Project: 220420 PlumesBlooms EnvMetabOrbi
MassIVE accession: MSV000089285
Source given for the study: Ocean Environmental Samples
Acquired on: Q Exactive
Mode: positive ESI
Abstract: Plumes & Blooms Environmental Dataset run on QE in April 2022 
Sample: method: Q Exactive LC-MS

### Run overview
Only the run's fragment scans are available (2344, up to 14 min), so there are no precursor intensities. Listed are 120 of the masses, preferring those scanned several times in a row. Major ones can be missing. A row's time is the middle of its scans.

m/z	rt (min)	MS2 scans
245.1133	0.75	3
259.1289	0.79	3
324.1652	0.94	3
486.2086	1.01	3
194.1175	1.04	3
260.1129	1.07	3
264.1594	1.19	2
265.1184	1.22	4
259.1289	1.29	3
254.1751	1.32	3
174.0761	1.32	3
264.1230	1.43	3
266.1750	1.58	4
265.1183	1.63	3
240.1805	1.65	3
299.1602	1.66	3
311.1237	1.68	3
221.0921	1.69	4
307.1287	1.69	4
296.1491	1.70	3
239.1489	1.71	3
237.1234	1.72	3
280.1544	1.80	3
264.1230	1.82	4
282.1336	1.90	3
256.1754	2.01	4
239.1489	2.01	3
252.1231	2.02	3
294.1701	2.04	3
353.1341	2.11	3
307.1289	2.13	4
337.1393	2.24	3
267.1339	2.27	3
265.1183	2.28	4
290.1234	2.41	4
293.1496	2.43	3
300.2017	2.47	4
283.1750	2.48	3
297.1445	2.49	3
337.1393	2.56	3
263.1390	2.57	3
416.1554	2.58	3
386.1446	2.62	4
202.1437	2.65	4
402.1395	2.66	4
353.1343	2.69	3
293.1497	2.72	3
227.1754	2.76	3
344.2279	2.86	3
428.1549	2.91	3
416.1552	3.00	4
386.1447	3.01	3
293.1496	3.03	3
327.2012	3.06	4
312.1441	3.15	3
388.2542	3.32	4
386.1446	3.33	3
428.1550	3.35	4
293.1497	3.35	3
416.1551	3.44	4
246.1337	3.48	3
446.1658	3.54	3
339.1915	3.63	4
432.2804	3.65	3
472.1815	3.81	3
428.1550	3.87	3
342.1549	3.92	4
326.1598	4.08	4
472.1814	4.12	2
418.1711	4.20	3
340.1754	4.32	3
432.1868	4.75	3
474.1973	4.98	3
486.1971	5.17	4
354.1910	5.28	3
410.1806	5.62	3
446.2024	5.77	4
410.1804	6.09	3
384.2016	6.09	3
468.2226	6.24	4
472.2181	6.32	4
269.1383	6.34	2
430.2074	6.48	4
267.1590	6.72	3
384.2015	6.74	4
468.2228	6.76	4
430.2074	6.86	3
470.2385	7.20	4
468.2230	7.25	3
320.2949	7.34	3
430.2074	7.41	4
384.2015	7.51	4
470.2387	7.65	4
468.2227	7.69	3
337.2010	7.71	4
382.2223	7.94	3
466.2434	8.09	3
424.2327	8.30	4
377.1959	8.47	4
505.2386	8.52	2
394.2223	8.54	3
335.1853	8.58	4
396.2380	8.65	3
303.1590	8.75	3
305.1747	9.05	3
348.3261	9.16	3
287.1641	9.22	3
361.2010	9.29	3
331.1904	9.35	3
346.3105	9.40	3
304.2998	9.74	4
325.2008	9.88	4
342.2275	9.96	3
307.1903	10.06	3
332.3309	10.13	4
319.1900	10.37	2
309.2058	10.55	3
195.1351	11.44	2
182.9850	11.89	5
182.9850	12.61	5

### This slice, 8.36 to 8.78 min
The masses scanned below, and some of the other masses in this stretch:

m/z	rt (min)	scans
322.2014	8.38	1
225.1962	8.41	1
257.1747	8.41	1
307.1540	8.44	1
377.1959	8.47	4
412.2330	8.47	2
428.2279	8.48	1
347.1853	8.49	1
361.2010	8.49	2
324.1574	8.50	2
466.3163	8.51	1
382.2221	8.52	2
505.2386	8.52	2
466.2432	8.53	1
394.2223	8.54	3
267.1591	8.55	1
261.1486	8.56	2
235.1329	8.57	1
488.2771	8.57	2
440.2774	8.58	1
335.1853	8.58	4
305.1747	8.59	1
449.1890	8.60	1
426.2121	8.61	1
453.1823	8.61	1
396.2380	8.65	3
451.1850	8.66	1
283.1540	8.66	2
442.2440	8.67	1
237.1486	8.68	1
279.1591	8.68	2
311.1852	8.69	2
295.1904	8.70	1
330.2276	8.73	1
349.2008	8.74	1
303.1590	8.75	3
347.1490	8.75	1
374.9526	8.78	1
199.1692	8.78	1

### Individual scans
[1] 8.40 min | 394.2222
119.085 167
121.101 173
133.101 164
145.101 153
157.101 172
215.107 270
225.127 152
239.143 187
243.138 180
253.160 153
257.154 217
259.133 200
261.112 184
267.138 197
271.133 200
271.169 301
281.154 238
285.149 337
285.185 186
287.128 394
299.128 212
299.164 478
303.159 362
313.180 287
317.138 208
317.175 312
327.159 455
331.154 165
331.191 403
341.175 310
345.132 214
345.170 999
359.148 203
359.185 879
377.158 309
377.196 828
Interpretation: Likely formula C21H28O6 ([M+NH4]+, ion C21H32NO6+). Estimated probability 0.96.
Peaks: 377.196: C21H29O6+ (loss of NH3) | 359.185: C21H27O5+ (loss of H2O + NH3) | 345.170: C20H25O5+ | 341.175: C21H25O4+ (loss of 2 H2O + NH3) | 331.191: C20H27O4+ (loss of CH5NO2) | 331.154: C19H23O5+ | 327.159: C20H23O4+ | 317.175: C19H25O4+ (loss of C2H7NO2) | 317.138: C18H21O5+ | 313.180: C20H25O3+ | 303.159: C18H23O4+ (loss of C3H9NO2) | 299.164: C19H23O3+ | 299.128: C18H19O4+ | 285.185: C19H25O2+ (loss of C2H7NO4) | 285.149: C18H21O3+ | 281.154: C19H21O2+ | 271.169: C18H23O2+ (loss of C3H9NO4) | 267.138: C18H19O2+ | 261.112: C15H17O4+ (loss of C6H15NO2) | 259.133: C16H19O3+ (loss of C5H13NO3) | 257.154: C17H21O2+ (loss of C4H11NO4) | 243.138: C16H19O2+ (loss of C5H13NO4) | 215.107: C14H15O2+ (loss of C7H17NO4) | 157.101: C12H13+ | 145.101: C11H13+ | 133.101: C10H13+ | 121.101: C9H13+ | 119.085: C9H11+

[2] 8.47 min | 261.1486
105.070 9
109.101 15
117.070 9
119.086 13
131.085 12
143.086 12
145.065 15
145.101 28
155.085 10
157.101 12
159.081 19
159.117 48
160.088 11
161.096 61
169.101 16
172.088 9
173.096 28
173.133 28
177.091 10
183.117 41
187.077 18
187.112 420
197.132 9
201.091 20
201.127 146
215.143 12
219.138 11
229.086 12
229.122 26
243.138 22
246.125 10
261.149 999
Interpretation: Ion formula C16H21O3+; adduct and structure open. Estimated probability 1.00.
Peaks: 261.149: C16H21O3+ (precursor) | 243.138: C16H19O2+ (loss of H2O) | 229.122: C15H17O2+ (loss of CH4O) | 201.127: C14H17O+ (loss of C2H4O2) | 201.091: C13H13O2+ (loss of C3H8O) | 187.112: C13H15O+ (loss of C3H6O2) | 183.117: C14H15+ (loss of C2H6O3) | 173.133: C13H17+ (loss of C3H4O3) | 173.096: C12H13O+ (loss of C4H8O2) | 161.096: C11H13O+ (loss of C5H8O2) | 159.117: C12H15+ (loss of C4H6O3) | 159.081: C11H11O+ (loss of C5H10O2) | 145.101: C11H13+ (loss of C5H8O3)

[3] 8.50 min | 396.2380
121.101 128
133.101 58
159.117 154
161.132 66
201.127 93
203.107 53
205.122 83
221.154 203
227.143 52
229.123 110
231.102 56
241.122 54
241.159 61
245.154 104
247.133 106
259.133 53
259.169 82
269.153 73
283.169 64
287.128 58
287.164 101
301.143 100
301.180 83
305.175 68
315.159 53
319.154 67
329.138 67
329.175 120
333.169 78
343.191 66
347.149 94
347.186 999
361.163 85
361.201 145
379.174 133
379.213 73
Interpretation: Likely formula C21H30O6 ([M+NH4]+, ion C21H34NO6+). Estimated probability 0.97.
Peaks: 361.201: C21H29O5+ (loss of H2O + NH3) | 347.186: C20H27O5+ | 343.191: C21H27O4+ (loss of 2 H2O + NH3) | 333.169: C19H25O5+ | 329.175: C20H25O4+ | 319.154: C18H23O5+ | 315.159: C19H23O4+ | 305.175: C18H25O4+ (loss of C3H9NO2) | 301.180: C19H25O3+ | 301.143: C18H21O4+ | 287.164: C18H23O3+ | 283.169: C19H23O2+ | 269.153: C18H21O2+ | 259.169: C17H23O2+ (loss of C4H11NO4) | 247.133: C15H19O3+ (loss of C6H15NO3) | 245.154: C16H21O2+ (loss of C5H13NO4) | 221.154: C14H21O2+ (loss of C7H13NO4) | 205.122: C13H17O2+ (loss of C8H17NO4) | 203.107: C13H15O2+ (loss of C8H19NO4) | 201.127: C14H17O+ (loss of C7H17NO5) | 161.132: C12H17+ | 159.117: C12H15+ | 133.101: C10H13+ | 121.101: C9H13+

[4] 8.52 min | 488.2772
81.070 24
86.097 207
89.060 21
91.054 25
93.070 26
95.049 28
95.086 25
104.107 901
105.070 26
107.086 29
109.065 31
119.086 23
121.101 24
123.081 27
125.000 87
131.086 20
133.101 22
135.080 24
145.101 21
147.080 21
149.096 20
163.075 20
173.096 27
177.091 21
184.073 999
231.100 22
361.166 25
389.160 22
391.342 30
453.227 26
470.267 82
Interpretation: lysophosphatidylcholine; LPC 16:4; C24H42NO7P; [M+H]+.
Peaks: 470.267: C24H41NO6P+ (loss of H2O) | 184.073: C5H15NO4P+ | 125.000: C2H6O4P+ | 104.107: C5H14NO+ | 86.097: C5H12N+

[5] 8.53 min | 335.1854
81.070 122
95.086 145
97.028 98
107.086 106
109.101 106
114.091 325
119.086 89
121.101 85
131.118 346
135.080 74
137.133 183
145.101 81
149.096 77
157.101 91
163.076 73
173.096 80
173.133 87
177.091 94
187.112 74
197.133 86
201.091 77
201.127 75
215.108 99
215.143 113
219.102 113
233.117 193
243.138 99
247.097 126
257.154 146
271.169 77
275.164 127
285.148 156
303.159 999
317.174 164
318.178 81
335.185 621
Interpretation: Ion formula C19H27O5+; adduct and structure open. Estimated probability 0.99.
Peaks: 335.185: C19H27O5+ (precursor) | 317.174: C19H25O4+ (loss of H2O) | 303.159: C18H23O4+ (loss of CH4O) | 285.148: C18H21O3+ | 275.164: C17H23O3+ (loss of C2H4O2) | 271.169: C18H23O2+ (loss of CH2O2 + H2O) | 257.154: C17H21O2+ (loss of C2H6O3) | 247.097: C14H15O4+ (loss of C5H12O) | 243.138: C16H19O2+ (loss of C3H8O3) | 233.117: C14H17O3+ (loss of C5H10O2) | 219.102: C13H15O3+ (loss of C6H12O2) | 215.143: C15H19O+ (loss of C4H8O4) | 215.108: C14H15O2+ (loss of C5H12O3) | 201.127: C14H17O+ (loss of C5H10O4) | 201.091: C13H13O2+ (loss of C6H14O3) | 197.133: C15H17+ (loss of C4H10O5) | 187.112: C13H15O+ (loss of C6H12O4) | 177.091: C11H13O2+ (loss of C8H14O3) | 173.133: C13H17+ (loss of C6H10O5) | 173.096: C12H13O+ (loss of C7H14O4) | 163.076: C10H11O2+ (loss of C9H16O3) | 157.101: C12H13+ (loss of C7H14O5) | 149.096: C10H13O+ (loss of C9H14O4) | 145.101: C11H13+ (loss of C8H14O5) | 137.133: C10H17+ (loss of C9H10O5) | 135.080: C9H11O+ | 121.101: C9H13+ | 119.086: C9H11+ | 109.101: C8H13+ | 107.086: C8H11+ | 97.028: C5H5O2+ | 95.086: C7H11+ | 81.070: C6H9+

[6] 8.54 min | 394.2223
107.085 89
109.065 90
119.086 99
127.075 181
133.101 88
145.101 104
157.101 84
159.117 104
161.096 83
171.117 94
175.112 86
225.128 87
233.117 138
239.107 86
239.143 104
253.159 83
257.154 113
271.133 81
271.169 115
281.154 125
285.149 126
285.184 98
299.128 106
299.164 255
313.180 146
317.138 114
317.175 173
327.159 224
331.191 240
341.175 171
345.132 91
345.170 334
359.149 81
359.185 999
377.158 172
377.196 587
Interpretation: Likely formula C21H28O6 ([M+NH4]+, ion C21H32NO6+). Estimated probability 0.96.
Peaks: 377.196: C21H29O6+ (loss of NH3) | 359.185: C21H27O5+ (loss of H2O + NH3) | 345.170: C20H25O5+ | 341.175: C21H25O4+ (loss of 2 H2O + NH3) | 331.191: C20H27O4+ (loss of CH5NO2) | 327.159: C20H23O4+ | 317.175: C19H25O4+ (loss of C2H7NO2) | 317.138: C18H21O5+ | 313.180: C20H25O3+ | 299.164: C19H23O3+ | 299.128: C18H19O4+ | 285.184: C19H25O2+ (loss of C2H7NO4) | 285.149: C18H21O3+ | 281.154: C19H21O2+ | 271.169: C18H23O2+ (loss of C3H9NO4) | 257.154: C17H21O2+ (loss of C4H11NO4) | 253.159: C18H21O+ | 233.117: C14H17O3+ (loss of C7H15NO3) | 175.112: C12H15O+ | 171.117: C13H15+ | 161.096: C11H13O+ | 159.117: C12H15+ | 157.101: C12H13+ | 145.101: C11H13+ | 133.101: C10H13+ | 127.075: C7H11O2+ | 119.086: C9H11+ | 109.065: C7H9O+ | 107.085: C8H11+

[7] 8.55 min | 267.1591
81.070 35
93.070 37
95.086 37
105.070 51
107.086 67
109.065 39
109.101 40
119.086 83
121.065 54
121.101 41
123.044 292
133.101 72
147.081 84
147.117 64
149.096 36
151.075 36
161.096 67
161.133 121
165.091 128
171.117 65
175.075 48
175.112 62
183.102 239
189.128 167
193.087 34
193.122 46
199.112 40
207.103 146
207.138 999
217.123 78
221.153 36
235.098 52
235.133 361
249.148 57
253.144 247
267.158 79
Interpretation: Ion formula C15H23O4+; adduct and structure open. Estimated probability 1.00.
Peaks: 267.158: C15H23O4+ (precursor) | 253.144: C14H21O4+ (loss of CH2) | 249.148: C15H21O3+ (loss of H2O) | 235.133: C14H19O3+ (loss of CH4O) | 217.123: C14H17O2+ | 207.138: C13H19O2+ (loss of C2H4O2) | 199.112: C14H15O+ | 193.122: C12H17O2+ (loss of C3H6O2) | 189.128: C13H17O+ (loss of C2H6O3) | 183.102: C10H15O3+ (loss of C5H8O) | 175.112: C12H15O+ (loss of C3H8O3) | 171.117: C13H15+ | 165.091: C10H13O2+ (loss of C5H10O2) | 161.133: C12H17+ (loss of C3H6O4) | 161.096: C11H13O+ (loss of C4H10O3) | 147.117: C11H15+ (loss of C4H8O4) | 147.081: C10H11O+ (loss of C5H12O3) | 133.101: C10H13+ (loss of C5H10O4) | 123.044: C7H7O2+ (loss of C8H16O2) | 121.101: C9H13+ (loss of C6H10O4) | 121.065: C8H9O+ (loss of C7H14O3) | 119.086: C9H11+ (loss of C6H12O4) | 107.086: C8H11+ (loss of C7H12O4) | 105.070: C8H9+ (loss of C7H14O4)

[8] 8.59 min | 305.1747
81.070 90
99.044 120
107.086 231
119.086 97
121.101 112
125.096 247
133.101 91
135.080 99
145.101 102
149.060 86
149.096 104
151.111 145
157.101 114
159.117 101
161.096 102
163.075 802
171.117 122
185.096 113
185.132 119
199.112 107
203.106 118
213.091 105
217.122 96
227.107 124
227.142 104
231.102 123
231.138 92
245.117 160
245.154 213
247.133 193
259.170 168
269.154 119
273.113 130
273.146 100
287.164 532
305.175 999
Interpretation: Ion formula C18H25O4+; adduct and structure open. Estimated probability 1.00.
Peaks: 305.175: C18H25O4+ (precursor) | 287.164: C18H23O3+ (loss of H2O) | 269.154: C18H21O2+ (loss of 2 H2O) | 259.170: C17H23O2+ (loss of CH2O2) | 247.133: C15H19O3+ (loss of C3H6O) | 245.154: C16H21O2+ (loss of C2H4O2) | 245.117: C15H17O3+ (loss of C3H8O) | 231.138: C15H19O2+ (loss of C3H6O2) | 231.102: C14H15O3+ (loss of C4H10O) | 227.142: C16H19O+ (loss of C2H6O3) | 227.107: C15H15O2+ | 217.122: C14H17O2+ (loss of C4H8O2) | 203.106: C13H15O2+ (loss of C5H10O2) | 199.112: C14H15O+ (loss of C4H10O3) | 185.132: C14H17+ (loss of C4H8O4) | 185.096: C13H13O+ (loss of C5H12O3) | 171.117: C13H15+ (loss of C5H10O4) | 163.075: C10H11O2+ (loss of C8H14O2) | 161.096: C11H13O+ (loss of C7H12O3) | 159.117: C12H15+ (loss of C6H10O4) | 157.101: C12H13+ (loss of C6H12O4) | 151.111: C10H15O+ (loss of C8H10O3) | 149.096: C10H13O+ (loss of C8H12O3) | 149.060: C9H9O2+ (loss of C9H16O2) | 145.101: C11H13+ (loss of C7H12O4) | 135.080: C9H11O+ (loss of C9H14O3) | 133.101: C10H13+ (loss of C8H12O4) | 125.096: C8H13O+ (loss of C10H12O3) | 121.101: C9H13+ (loss of C9H12O4) | 119.086: C9H11+ (loss of C9H14O4) | 107.086: C8H11+ (loss of C10H14O4) | 99.044: C5H7O2+ | 81.070: C6H9+

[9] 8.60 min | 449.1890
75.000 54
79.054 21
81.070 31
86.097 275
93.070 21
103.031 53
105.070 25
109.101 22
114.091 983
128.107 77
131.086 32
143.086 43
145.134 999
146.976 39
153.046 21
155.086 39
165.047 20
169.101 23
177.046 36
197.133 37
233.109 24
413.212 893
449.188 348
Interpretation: Mass differences fit HCl to 413.212. Small ions: 145.134 C7H17N2O+, 128.107 C7H14NO+, 114.091 C6H12NO+, 86.097 C5H12N+. Commonly read as 86.097 (leucine or isoleucine immonium), though other structures fit.

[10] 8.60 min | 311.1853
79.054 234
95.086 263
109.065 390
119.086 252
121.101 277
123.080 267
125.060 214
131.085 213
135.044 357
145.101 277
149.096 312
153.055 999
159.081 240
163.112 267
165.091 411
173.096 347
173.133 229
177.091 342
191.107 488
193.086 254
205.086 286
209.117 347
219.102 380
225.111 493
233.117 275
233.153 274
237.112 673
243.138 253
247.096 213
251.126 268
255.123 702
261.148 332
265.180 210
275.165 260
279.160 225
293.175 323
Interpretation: Ion formula C17H27O5+; adduct and structure open. Estimated probability 0.99.
Peaks: 293.175: C17H25O4+ (loss of H2O) | 275.165: C17H23O3+ (loss of 2 H2O) | 265.180: C16H25O3+ (loss of CH2O2) | 261.148: C16H21O3+ | 255.123: C13H19O5+ (loss of C4H8) | 243.138: C16H19O2+ | 237.112: C13H17O4+ (loss of C4H10O) | 233.153: C15H21O2+ (loss of C2H6O3) | 233.117: C14H17O3+ | 225.111: C12H17O4+ (loss of C5H10O) | 209.117: C12H17O3+ (loss of C5H10O2) | 193.086: C11H13O3+ (loss of C6H14O2) | 191.107: C12H15O2+ (loss of C5H12O3) | 177.091: C11H13O2+ (loss of C6H14O3) | 173.133: C13H17+ (loss of C4H10O5) | 165.091: C10H13O2+ (loss of C7H14O3) | 163.112: C11H15O+ (loss of C6H12O4) | 159.081: C11H11O+ | 153.055: C8H9O3+ (loss of C9H18O2) | 149.096: C10H13O+ (loss of C7H14O4) | 145.101: C11H13+ (loss of C6H14O5) | 135.044: C8H7O2+ (loss of C9H20O3) | 131.085: C10H11+ (loss of C7H16O5) | 125.060: C7H9O2+ (loss of C10H18O3) | 123.080: C8H11O+ (loss of C9H16O4) | 121.101: C9H13+ (loss of C8H14O5) | 119.086: C9H11+ (loss of C8H16O5) | 109.065: C7H9O+ | 95.086: C7H11+ | 79.054: C6H7+

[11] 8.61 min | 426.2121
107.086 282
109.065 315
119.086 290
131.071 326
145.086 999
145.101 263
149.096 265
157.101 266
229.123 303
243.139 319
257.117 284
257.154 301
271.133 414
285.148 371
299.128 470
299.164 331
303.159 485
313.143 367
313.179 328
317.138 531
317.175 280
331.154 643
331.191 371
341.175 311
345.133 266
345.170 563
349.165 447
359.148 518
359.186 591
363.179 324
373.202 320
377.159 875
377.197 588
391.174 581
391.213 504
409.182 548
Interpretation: Likely formula C21H28O8 ([M+NH4]+, ion C21H32NO8+). Estimated probability 0.97.
Peaks: 377.159: C20H25O7+ | 363.179: C20H27O6+ (loss of CH5NO2) | 359.148: C20H23O6+ | 349.165: C19H25O6+ (loss of C2H7NO2) | 345.170: C20H25O5+ | 345.133: C19H21O6+ | 331.191: C20H27O4+ (loss of CH5NO4) | 331.154: C19H23O5+ | 317.175: C19H25O4+ (loss of C2H7NO4) | 317.138: C18H21O5+ | 313.179: C20H25O3+ | 313.143: C19H21O4+ | 303.159: C18H23O4+ (loss of C3H9NO4) | 299.164: C19H23O3+ | 299.128: C18H19O4+ | 285.148: C18H21O3+ | 257.154: C17H21O2+ (loss of C4H11NO6) | 243.139: C16H19O2+ (loss of C5H13NO6) | 229.123: C15H17O2+ (loss of C6H15NO6) | 157.101: C12H13+ | 149.096: C10H13O+ | 145.101: C11H13+ | 145.086: C7H13O3+ | 131.071: C6H11O3+ | 119.086: C9H11+ | 109.065: C7H9O+ | 107.086: C8H11+

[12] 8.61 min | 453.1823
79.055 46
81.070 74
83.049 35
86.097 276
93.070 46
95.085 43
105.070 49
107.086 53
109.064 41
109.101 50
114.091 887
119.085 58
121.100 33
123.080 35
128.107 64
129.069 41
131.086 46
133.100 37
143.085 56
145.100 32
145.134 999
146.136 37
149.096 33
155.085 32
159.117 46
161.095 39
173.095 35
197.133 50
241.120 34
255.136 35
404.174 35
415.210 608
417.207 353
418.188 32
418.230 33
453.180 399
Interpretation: Mass differences fit HCl to 417.207. Small ions: 145.134 C7H17N2O+, 143.085 C11H11+, 128.107 C7H14NO+, 119.085 C9H11+, 114.091 C6H12NO+, 109.101 C8H13+, 107.086 C8H11+, 86.097 C5H12N+, 81.070 C6H9+. Commonly read as 86.097 (leucine or isoleucine immonium), though other structures fit.

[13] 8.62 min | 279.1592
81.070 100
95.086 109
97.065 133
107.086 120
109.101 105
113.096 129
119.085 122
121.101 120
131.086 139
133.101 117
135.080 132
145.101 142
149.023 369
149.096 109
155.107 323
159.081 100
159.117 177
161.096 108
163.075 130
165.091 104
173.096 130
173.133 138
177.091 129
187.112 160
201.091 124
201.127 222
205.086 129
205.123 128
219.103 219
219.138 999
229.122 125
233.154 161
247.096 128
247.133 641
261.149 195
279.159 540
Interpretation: Ion formula C16H23O4+; adduct and structure open. Estimated probability 1.00.
Peaks: 279.159: C16H23O4+ (precursor) | 261.149: C16H21O3+ (loss of H2O) | 247.133: C15H19O3+ (loss of CH4O) | 233.154: C15H21O2+ (loss of CH2O2) | 229.122: C15H17O2+ | 219.138: C14H19O2+ (loss of C2H4O2) | 205.123: C13H17O2+ (loss of C3H6O2) | 205.086: C12H13O3+ (loss of C4H10O) | 201.127: C14H17O+ (loss of C2H6O3) | 201.091: C13H13O2+ | 187.112: C13H15O+ (loss of C3H8O3) | 177.091: C11H13O2+ (loss of C5H10O2) | 173.133: C13H17+ (loss of C3H6O4) | 173.096: C12H13O+ (loss of C4H10O3) | 165.091: C10H13O2+ (loss of C6H10O2) | 163.075: C10H11O2+ (loss of C6H12O2) | 161.096: C11H13O+ (loss of C5H10O3) | 159.117: C12H15+ (loss of C4H8O4) | 159.081: C11H11O+ (loss of C5H12O3) | 155.107: C9H15O2+ (loss of C7H8O2) | 149.096: C10H13O+ (loss of C6H10O3) | 149.023: C8H5O3+ (loss of C8H18O) | 145.101: C11H13+ (loss of C5H10O4) | 135.080: C9H11O+ (loss of C7H12O3) | 133.101: C10H13+ (loss of C6H10O4) | 131.086: C10H11+ (loss of C6H12O4) | 121.101: C9H13+ (loss of C7H10O4) | 119.085: C9H11+ (loss of C7H12O4) | 113.096: C7H13O+ (loss of C9H10O3) | 109.101: C8H13+ (loss of C8H10O4) | 107.086: C8H11+ (loss of C8H12O4) | 97.065: C6H9O+ (loss of C10H14O3) | 95.086: C7H11+ (loss of C9H12O4) | 81.070: C6H9+ (loss of C10H14O4)

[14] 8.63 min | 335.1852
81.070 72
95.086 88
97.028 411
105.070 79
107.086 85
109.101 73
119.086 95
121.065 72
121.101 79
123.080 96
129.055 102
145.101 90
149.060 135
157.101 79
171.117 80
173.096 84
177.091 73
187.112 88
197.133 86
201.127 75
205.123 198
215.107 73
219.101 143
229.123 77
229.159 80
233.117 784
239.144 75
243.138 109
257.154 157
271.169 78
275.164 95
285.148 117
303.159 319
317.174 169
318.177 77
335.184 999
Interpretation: Ion formula C19H27O5+; adduct and structure open. Estimated probability 1.00.
Peaks: 335.184: C19H27O5+ (precursor) | 317.174: C19H25O4+ (loss of H2O) | 303.159: C18H23O4+ (loss of CH4O) | 285.148: C18H21O3+ | 275.164: C17H23O3+ (loss of C2H4O2) | 271.169: C18H23O2+ (loss of CH2O2 + H2O) | 257.154: C17H21O2+ (loss of C2H6O3) | 243.138: C16H19O2+ (loss of C3H8O3) | 239.144: C17H19O+ | 233.117: C14H17O3+ (loss of C5H10O2) | 229.159: C16H21O+ (loss of C3H6O4) | 229.123: C15H17O2+ (loss of C4H10O3) | 219.101: C13H15O3+ (loss of C6H12O2) | 215.107: C14H15O2+ (loss of C5H12O3) | 205.123: C13H17O2+ (loss of C6H10O3) | 201.127: C14H17O+ (loss of C5H10O4) | 197.133: C15H17+ (loss of C4H10O5) | 187.112: C13H15O+ (loss of C6H12O4) | 177.091: C11H13O2+ (loss of C8H14O3) | 173.096: C12H13O+ (loss of C7H14O4) | 171.117: C13H15+ (loss of C6H12O5) | 157.101: C12H13+ (loss of C7H14O5) | 149.060: C9H9O2+ (loss of C10H18O3) | 145.101: C11H13+ (loss of C8H14O5) | 129.055: C6H9O3+ | 123.080: C8H11O+ | 121.101: C9H13+ | 121.065: C8H9O+ | 119.086: C9H11+ | 109.101: C8H13+ | 107.086: C8H11+ | 105.070: C8H9+ | 97.028: C5H5O2+ | 95.086: C7H11+ | 81.070: C6H9+

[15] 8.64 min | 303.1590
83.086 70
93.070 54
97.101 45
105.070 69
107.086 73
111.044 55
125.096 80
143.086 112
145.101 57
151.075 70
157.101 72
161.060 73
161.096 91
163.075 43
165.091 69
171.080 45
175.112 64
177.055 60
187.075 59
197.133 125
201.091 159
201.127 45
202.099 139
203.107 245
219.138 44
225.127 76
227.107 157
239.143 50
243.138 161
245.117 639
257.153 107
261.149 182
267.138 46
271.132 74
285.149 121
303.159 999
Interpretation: Ion formula C18H23O4+; adduct and structure open. Estimated probability 1.00.
Peaks: 303.159: C18H23O4+ (precursor) | 285.149: C18H21O3+ (loss of H2O) | 271.132: C17H19O3+ (loss of CH4O) | 267.138: C18H19O2+ (loss of 2 H2O) | 261.149: C16H21O3+ (loss of C2H2O) | 257.153: C17H21O2+ (loss of CH2O2) | 245.117: C15H17O3+ (loss of C3H6O) | 243.138: C16H19O2+ (loss of C2H4O2) | 239.143: C17H19O+ (loss of CH2O2 + H2O) | 227.107: C15H15O2+ (loss of C3H8O2) | 225.127: C16H17O+ (loss of C2H6O3) | 219.138: C14H19O2+ (loss of C4H4O2) | 203.107: C13H15O2+ (loss of C5H8O2) | 202.099: C13H14O2+• | 201.127: C14H17O+ (loss of C4H6O3) | 201.091: C13H13O2+ (loss of C5H10O2) | 197.133: C15H17+ (loss of C3H6O4) | 187.075: C12H11O2+ (loss of C6H12O2) | 177.055: C10H9O3+ (loss of C8H14O) | 175.112: C12H15O+ (loss of C6H8O3) | 171.080: C12H11O+ (loss of C6H12O3) | 165.091: C10H13O2+ (loss of C8H10O2) | 163.075: C10H11O2+ (loss of C8H12O2) | 161.096: C11H13O+ (loss of C7H10O3) | 161.060: C10H9O2+ (loss of C8H14O2) | 157.101: C12H13+ (loss of C6H10O4) | 151.075: C9H11O2+ (loss of C9H12O2) | 145.101: C11H13+ (loss of C7H10O4) | 143.086: C11H11+ (loss of C7H12O4) | 125.096: C8H13O+ (loss of C10H10O3) | 111.044: C6H7O2+ (loss of C12H16O2) | 107.086: C8H11+ (loss of C10H12O4) | 105.070: C8H9+ (loss of C10H14O4) | 97.101: C7H13+ | 93.070: C7H9+ | 83.086: C6H11+

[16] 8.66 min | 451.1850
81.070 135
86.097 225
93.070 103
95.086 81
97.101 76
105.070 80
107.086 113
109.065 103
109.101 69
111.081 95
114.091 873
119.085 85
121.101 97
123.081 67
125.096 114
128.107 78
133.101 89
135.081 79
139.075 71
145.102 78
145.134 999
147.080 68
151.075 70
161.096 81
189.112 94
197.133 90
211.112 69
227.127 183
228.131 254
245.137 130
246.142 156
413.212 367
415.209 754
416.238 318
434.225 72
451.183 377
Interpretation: Mass differences fit HCl to 415.209. Small ions: 151.075 C9H11O2+, 147.080 C10H11O+, 145.134 C7H17N2O+, 139.075 C8H11O2+, 135.081 C9H11O+, 133.101 C10H13+, 128.107 C7H14NO+, 125.096 C8H13O+, 123.081 C8H11O+, 121.101 C9H13+, 119.085 C9H11+, 114.091 C6H12NO+, 111.081 C7H11O+, 109.101 C8H13+, 109.065 C7H9O+, 107.086 C8H11+, 105.070 C8H9+, 97.101 C7H13+, 95.086 C7H11+, 93.070 C7H9+, 86.097 C5H12N+, 81.070 C6H9+. Commonly read as 86.097 (leucine or isoleucine immonium), though other structures fit.

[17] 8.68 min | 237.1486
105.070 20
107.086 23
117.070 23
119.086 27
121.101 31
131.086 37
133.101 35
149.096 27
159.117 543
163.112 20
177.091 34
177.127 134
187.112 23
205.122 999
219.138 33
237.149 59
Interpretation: Likely formula C14H20O3 ([M+H]+, ion C14H21O3+). Estimated probability 0.94.
Peaks: 237.149: C14H21O3+ (precursor) | 205.122: C13H17O2+ (loss of CH4O) | 177.127: C12H17O+ (loss of C2H4O2) | 159.117: C12H15+ (loss of C2H6O3)

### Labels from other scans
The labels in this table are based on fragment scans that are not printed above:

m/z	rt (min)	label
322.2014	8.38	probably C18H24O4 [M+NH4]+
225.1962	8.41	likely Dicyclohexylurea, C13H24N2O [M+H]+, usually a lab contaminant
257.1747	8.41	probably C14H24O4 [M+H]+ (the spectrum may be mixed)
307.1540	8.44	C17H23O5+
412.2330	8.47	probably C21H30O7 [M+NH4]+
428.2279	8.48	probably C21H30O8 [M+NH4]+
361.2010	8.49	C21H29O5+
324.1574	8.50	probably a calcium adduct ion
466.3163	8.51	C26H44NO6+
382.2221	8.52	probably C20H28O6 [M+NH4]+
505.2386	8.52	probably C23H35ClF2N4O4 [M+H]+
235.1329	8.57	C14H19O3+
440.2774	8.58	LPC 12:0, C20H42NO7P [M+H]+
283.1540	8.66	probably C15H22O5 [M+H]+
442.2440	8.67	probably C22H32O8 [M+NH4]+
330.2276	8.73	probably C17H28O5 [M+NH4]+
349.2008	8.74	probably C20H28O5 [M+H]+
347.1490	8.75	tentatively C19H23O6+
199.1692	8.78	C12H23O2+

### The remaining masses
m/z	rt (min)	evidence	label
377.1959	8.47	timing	probably [M+H-H2O]+ of the molecule that gives 412.2330 (C21H30O7)
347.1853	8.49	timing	probably [M+H-H2O]+ of the molecule that gives 382.2221 (C20H28O6)
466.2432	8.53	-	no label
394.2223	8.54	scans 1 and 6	probably C21H28O6 [M+NH4]+
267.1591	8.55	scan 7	C15H23O4+
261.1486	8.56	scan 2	C16H21O3+
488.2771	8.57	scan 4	LPC 16:4, C24H42NO7P [M+H]+
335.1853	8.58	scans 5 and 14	C19H27O5+
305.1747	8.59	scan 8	C18H25O4+
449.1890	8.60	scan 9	no label
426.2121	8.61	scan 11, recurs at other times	probably C21H28O8 [M+NH4]+ (perhaps background, or a peak's tail)
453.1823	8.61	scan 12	no label
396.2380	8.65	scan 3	probably C21H30O6 [M+NH4]+
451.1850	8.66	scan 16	no label
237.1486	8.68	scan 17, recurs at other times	probably C14H20O3 [M+H]+ (perhaps background, or a peak's tail)
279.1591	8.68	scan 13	C16H23O4+
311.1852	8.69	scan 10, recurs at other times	C17H27O5+ (perhaps background, or a peak's tail)
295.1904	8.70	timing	probably [M+H-H2O]+ of the molecule that gives 330.2276 (C17H28O5)
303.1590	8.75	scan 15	C18H23O4+
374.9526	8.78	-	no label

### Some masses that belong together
- At 8.47 min, 2 masses probably come from one molecule, C21H30O7: 412.2330 [M+NH4]+ and 377.1959 [M+H-H2O]+.
- At 8.52 min, 2 masses probably come from one molecule, C20H28O6: 382.2221 [M+NH4]+ and 347.1853 [M+H-H2O]+.
- At 8.73 min, 2 masses probably come from one molecule, C17H28O5: 330.2276 [M+NH4]+ and 295.1904 [M+H-H2O]+.